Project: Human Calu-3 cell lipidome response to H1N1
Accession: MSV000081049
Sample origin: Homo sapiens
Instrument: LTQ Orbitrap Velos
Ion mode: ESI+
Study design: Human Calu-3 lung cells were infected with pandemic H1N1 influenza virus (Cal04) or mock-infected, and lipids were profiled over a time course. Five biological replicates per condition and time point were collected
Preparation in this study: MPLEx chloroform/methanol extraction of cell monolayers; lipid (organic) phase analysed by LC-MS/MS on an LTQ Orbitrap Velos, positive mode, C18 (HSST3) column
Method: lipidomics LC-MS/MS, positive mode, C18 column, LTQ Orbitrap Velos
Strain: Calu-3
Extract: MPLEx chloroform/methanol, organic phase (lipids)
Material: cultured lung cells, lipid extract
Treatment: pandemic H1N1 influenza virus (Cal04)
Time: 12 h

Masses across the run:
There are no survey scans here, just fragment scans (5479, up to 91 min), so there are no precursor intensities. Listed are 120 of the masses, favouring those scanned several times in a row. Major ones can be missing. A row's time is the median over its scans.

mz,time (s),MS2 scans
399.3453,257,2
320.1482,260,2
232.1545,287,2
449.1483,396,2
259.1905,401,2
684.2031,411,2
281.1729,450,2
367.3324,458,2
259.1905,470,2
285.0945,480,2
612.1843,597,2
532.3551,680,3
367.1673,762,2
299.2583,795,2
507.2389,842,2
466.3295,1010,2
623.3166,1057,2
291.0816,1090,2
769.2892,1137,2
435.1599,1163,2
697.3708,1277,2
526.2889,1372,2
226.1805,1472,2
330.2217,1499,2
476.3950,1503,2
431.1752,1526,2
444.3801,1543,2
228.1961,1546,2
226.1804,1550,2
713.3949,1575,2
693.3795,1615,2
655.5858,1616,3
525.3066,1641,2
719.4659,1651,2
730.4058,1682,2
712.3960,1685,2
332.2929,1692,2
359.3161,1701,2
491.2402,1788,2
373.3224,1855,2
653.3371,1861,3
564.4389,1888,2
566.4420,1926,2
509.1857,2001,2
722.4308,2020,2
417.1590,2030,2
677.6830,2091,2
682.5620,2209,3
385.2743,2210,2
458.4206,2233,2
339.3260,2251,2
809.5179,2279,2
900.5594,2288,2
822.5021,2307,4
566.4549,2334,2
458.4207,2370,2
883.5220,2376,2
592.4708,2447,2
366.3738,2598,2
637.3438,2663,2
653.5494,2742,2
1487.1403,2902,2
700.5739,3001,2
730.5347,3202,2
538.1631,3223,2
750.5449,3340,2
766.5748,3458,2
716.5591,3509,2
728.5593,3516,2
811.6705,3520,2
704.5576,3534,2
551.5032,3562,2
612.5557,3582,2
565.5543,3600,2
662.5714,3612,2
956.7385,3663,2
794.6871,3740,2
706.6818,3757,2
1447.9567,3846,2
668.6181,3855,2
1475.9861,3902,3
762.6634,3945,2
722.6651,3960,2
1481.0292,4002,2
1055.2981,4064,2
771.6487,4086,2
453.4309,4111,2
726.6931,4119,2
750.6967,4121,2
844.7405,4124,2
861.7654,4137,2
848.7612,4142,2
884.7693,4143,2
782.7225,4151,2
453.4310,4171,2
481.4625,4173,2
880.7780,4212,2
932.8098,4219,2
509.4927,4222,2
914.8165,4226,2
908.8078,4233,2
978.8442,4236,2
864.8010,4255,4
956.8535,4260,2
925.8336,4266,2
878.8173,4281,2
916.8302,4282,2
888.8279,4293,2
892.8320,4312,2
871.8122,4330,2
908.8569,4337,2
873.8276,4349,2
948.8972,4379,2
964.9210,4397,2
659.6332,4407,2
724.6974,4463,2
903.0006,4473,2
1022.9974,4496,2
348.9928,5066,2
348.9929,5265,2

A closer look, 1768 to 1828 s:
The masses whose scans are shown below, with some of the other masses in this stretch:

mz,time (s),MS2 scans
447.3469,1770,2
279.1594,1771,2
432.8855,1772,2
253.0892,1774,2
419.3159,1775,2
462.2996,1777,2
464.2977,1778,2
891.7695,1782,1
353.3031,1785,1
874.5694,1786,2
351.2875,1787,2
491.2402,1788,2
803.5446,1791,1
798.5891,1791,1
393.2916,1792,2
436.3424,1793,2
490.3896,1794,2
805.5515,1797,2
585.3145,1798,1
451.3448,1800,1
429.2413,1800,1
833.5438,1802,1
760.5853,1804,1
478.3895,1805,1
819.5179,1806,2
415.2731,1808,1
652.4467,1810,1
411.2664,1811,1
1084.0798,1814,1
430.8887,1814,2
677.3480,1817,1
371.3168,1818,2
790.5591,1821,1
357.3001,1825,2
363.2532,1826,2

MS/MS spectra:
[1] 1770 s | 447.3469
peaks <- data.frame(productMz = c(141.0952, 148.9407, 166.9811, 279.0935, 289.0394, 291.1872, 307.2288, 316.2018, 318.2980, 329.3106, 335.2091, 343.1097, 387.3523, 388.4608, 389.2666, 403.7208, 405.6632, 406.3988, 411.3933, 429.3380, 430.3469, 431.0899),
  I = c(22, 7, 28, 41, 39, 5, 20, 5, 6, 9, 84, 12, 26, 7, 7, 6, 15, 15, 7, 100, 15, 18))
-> Tentative composition C28H47O4+.

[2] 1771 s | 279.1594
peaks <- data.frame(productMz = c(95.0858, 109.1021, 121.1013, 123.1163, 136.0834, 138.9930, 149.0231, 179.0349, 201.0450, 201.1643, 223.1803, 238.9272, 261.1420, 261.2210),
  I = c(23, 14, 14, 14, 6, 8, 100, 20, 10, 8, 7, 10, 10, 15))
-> C16H23O4+; most likely C16H22O4 as [M+H]+. No structure assigned. Confidence 0.89. Likely class: Benzene and substituted derivatives.
Assigned peaks:
  201.1643 C15H21+
  179.0349 C9H7O4+
  149.0231 C8H5O3+
  123.1163 C9H15+
  121.1013 C9H13+
  109.1021 C8H13+
  95.0858 C7H11+

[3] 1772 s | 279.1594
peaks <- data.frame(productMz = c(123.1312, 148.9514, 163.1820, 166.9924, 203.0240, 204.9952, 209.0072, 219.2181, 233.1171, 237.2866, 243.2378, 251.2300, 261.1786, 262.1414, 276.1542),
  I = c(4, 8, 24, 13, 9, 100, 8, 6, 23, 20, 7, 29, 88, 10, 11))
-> Ion formula C16H23O4+; adduct and structure open. A better scan would help confirm this. Some main peaks are unassigned, so the spectrum may be mixed.

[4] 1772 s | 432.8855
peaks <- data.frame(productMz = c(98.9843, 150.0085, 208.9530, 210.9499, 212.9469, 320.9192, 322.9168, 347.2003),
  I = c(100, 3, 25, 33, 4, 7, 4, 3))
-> Likely inorganic or metal-containing ion. Confidence 0.80.

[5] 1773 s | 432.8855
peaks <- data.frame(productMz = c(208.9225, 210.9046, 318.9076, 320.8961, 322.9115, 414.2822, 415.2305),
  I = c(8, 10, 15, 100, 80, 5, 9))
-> Likely inorganic or metal-containing ion. A better scan would help confirm this. Confidence 0.77.

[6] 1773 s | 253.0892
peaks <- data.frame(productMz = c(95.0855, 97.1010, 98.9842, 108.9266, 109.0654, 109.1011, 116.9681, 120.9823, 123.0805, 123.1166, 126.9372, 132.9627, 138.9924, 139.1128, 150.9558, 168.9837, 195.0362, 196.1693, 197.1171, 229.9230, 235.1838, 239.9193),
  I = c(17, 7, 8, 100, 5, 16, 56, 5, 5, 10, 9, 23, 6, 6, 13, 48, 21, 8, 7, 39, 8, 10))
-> Fragments with one fitting formula: 123.1166 C9H15+, 109.1011 C8H13+, 109.0654 C7H9O+, 97.1010 C7H13+, 95.0855 C7H11+. No confident formula. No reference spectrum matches.

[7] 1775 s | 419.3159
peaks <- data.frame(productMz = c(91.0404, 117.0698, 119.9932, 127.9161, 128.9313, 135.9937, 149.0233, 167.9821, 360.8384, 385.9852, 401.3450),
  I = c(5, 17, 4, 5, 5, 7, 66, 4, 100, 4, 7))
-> C26H43O4+; most likely C26H42O4 as [M+H]+. No structure assigned.

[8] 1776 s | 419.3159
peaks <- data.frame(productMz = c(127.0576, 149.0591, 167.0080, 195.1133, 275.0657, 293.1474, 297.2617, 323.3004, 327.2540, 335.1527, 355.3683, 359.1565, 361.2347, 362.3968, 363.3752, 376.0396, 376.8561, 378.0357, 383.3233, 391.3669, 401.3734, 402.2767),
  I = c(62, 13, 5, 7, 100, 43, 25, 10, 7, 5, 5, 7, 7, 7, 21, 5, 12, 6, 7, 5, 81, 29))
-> Tentative composition C26H43O4+. Some main peaks are unassigned, so the spectrum may be mixed.

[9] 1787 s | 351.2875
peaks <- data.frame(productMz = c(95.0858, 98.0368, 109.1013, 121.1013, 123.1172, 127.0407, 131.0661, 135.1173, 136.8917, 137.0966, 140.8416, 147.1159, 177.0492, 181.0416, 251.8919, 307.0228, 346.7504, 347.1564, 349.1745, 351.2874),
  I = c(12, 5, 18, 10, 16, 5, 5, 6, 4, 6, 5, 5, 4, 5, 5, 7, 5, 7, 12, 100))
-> Tentative composition C20H40NaO3+. A better scan would help confirm this. Confidence 0.62.
Structure candidates for C20H40O3 [M+Na]+, most likely first:
  Glycol stearate, CCCCCCCCCCCCCCCCCC(=O)OCCO, p=22%
  other, p=78%
Assigned peaks:
  351.2874 precursor
  147.1159 C11H15+
  137.0966 C9H13O+
  135.1173 C10H15+
  123.1172 C9H15+
  121.1013 C9H13+
  109.1013 C8H13+
  95.0858 C7H11+

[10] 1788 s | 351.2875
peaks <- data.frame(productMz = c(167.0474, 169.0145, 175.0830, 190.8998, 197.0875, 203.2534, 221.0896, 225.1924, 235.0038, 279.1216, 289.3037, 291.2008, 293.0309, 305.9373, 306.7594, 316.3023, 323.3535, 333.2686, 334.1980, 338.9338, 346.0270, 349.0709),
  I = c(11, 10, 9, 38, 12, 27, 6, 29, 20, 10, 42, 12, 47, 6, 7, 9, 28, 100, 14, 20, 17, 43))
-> Tentative composition C20H40NaO3+. A better scan would help confirm this.

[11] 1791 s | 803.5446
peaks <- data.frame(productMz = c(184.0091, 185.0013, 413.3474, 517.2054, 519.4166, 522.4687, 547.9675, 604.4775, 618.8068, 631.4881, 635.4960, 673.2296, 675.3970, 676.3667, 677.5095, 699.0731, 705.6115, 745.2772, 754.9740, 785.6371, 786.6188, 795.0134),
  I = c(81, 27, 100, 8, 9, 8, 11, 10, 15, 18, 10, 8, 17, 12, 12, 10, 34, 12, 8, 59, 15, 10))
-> Tentative composition C48H76NaO8+. A better scan would help confirm this.

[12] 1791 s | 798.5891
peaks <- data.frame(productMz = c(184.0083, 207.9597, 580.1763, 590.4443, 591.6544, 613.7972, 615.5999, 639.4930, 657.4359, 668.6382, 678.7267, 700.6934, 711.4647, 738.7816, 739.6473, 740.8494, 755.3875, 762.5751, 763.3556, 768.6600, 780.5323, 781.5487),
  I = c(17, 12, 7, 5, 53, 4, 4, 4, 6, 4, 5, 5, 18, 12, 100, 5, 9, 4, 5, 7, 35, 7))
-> Tentative composition C48H80NO8+. This ion alone may not settle the call.

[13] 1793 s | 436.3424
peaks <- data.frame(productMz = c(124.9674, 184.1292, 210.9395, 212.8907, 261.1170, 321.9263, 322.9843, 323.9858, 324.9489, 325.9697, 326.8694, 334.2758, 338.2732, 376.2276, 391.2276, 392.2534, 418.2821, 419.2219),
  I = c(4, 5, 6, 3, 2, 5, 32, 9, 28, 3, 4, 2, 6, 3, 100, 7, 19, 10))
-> Tentative composition C26H46NO4+.

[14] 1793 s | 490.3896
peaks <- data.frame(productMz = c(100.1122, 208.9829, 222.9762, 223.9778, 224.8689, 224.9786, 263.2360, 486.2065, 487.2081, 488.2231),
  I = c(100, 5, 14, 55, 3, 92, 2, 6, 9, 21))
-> Tentative composition C30H52NO4+. A better scan would help confirm this. Some main peaks are unassigned, so the spectrum may be mixed.

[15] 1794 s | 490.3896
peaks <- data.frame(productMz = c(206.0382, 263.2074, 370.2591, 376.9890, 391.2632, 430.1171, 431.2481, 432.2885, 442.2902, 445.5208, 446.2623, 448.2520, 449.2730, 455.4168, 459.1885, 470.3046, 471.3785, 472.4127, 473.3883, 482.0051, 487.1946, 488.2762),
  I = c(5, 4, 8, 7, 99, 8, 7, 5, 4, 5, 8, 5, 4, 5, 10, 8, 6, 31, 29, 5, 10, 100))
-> Tentative composition C30H52NO4+.

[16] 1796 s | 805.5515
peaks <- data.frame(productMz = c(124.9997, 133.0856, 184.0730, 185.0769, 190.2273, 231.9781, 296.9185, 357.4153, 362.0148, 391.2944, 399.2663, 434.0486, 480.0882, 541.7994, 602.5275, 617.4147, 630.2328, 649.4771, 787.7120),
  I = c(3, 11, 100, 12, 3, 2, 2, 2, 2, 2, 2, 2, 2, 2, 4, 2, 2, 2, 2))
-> Tentative composition C45H78N2O8P+. Confidence 0.56.
Assigned peaks:
  184.0730 C5H15NO4P+

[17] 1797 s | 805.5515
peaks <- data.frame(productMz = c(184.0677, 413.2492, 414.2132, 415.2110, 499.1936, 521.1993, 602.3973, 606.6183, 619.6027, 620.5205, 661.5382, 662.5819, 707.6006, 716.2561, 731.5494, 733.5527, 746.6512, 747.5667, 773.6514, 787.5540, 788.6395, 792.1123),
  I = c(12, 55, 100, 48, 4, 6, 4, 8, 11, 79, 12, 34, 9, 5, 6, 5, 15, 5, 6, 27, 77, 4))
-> Tentative composition C45H78N2O8P+. A better scan would help confirm this.

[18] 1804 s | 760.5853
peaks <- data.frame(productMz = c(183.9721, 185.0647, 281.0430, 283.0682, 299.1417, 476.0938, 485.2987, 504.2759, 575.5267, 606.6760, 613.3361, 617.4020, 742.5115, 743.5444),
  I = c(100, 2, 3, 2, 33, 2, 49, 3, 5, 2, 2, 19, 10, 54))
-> Tentative composition C42H83NO8P+.

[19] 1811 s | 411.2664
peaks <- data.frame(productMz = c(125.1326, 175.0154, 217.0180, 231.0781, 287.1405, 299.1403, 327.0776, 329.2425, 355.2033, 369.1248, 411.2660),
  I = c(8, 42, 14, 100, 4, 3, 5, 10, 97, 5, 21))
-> Tentative composition C23H40O4P+. Confidence 0.66.
Structure candidates for C23H39O4P [M+H]+, most likely first:
  CCCCOP(=O)(OCCCC)Oc1ccc(C2CCC(CCC)CC2)cc1 (in silico), p=16%
  other, p=84%
Assigned peaks:
  411.2660 precursor
  355.2033 C19H32O4P+
  231.0781 C10H16O4P+
  175.0154 C6H8O4P+
  125.1326 C9H17+

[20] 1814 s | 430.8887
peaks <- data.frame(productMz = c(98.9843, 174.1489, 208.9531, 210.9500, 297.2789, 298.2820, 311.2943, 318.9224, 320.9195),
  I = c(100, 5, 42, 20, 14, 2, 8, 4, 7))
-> Likely inorganic or metal-containing ion. Confidence 0.80.

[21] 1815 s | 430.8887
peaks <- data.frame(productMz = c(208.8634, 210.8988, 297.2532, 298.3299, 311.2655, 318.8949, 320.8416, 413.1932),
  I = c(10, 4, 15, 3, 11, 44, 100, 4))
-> Likely inorganic or metal-containing ion. A better scan would help confirm this. Confidence 0.78.

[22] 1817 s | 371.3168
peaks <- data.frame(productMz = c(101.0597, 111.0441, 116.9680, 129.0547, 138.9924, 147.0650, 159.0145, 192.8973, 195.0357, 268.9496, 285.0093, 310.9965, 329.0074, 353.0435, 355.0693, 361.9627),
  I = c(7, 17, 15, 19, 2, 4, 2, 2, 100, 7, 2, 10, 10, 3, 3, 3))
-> Ion formula C22H43O4+; adduct and structure open. Some main peaks are unassigned, so the spectrum may be mixed.

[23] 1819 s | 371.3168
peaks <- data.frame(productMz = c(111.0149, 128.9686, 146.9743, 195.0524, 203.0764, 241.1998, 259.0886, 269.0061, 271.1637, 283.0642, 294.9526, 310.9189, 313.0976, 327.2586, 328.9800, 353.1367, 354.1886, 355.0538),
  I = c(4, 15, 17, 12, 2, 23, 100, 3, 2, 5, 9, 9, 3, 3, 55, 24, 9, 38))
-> Ion formula C22H43O4+; adduct and structure open. A better scan would help confirm this. Some main peaks are unassigned, so the spectrum may be mixed.

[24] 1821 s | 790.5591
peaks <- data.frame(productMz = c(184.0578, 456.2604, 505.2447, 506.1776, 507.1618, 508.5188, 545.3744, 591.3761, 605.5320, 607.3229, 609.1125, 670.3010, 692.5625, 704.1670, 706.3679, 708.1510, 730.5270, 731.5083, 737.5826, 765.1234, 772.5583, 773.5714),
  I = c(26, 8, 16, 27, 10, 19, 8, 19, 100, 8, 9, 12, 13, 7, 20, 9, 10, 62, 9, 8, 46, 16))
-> Tentative composition C42H81NO10P+. Confidence 0.53.
Assigned peaks:
  731.5083 C39H74NO9P+•
  692.5625 C38H79NO7P+
  605.5320 C35H73O7+
  505.2447 C23H40NO9P+•

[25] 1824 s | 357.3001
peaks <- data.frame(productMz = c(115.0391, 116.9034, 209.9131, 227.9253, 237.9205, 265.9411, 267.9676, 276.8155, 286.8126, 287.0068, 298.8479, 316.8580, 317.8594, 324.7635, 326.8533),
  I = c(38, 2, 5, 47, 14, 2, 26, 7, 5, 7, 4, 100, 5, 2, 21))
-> Tentative composition C21H41O4+. Some main peaks are unassigned, so the spectrum may be mixed.

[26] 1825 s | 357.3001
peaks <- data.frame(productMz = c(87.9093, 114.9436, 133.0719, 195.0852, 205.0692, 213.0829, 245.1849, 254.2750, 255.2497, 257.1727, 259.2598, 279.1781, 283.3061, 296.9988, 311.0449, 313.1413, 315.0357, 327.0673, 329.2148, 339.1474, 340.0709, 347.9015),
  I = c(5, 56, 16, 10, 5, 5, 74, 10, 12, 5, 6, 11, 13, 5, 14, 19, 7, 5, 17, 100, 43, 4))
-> Tentative composition C21H41O4+. A better scan would help confirm this. Some main peaks are unassigned, so the spectrum may be mixed.

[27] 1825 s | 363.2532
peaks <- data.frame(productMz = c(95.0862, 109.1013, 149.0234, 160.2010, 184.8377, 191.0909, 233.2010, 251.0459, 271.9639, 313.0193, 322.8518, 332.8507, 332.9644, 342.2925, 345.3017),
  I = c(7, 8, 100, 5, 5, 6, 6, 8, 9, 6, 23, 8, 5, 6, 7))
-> Fragments with one fitting formula: 109.1013 C8H13+, 95.0862 C7H11+. Ranked ion formulas (unconfirmed): C22H35O4+ 0.10. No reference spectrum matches.

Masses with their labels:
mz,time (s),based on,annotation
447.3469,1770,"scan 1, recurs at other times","tentatively C28H47O4+ (perhaps background, or a peak's tail)"
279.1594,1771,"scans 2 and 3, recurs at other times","probably C16H22O4 [M+H]+ (perhaps background, or a peak's tail)"
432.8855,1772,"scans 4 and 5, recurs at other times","probably an inorganic or metal-containing ion (perhaps background, or a peak's tail)"
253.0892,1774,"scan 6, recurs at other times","unknown (perhaps background, or a peak's tail)"
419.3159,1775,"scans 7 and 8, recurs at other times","probably C26H42O4 [M+H]+ (perhaps background, or a peak's tail)"
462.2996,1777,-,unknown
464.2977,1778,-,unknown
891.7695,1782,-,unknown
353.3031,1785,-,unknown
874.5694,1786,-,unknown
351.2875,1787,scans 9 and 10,tentatively C20H40NaO3+
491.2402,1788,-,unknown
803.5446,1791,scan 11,tentatively C48H76NaO8+
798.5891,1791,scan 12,tentatively C48H80NO8+
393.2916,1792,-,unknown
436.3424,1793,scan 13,tentatively C26H46NO4+
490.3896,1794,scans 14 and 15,tentatively C30H52NO4+ (the spectrum may be mixed)
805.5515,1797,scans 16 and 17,tentatively C45H78N2O8P+
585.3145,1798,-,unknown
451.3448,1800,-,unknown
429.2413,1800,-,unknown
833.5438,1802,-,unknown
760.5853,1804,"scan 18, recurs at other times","tentatively C42H83NO8P+ (perhaps background, or a peak's tail)"
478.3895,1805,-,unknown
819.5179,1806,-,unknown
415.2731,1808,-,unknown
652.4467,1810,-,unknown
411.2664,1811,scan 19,tentatively C23H40O4P+
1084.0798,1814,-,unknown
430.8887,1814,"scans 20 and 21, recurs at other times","probably an inorganic or metal-containing ion (perhaps background, or a peak's tail)"
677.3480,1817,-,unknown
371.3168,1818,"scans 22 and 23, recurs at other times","probably C22H43O4+ (the spectrum may be mixed) (perhaps background, or a peak's tail)"
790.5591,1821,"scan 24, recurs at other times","tentatively C42H81NO10P+ (perhaps background, or a peak's tail)"
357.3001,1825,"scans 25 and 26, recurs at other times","tentatively C21H41O4+ (the spectrum may be mixed) (perhaps background, or a peak's tail)"
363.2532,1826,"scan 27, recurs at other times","unknown (perhaps background, or a peak's tail)"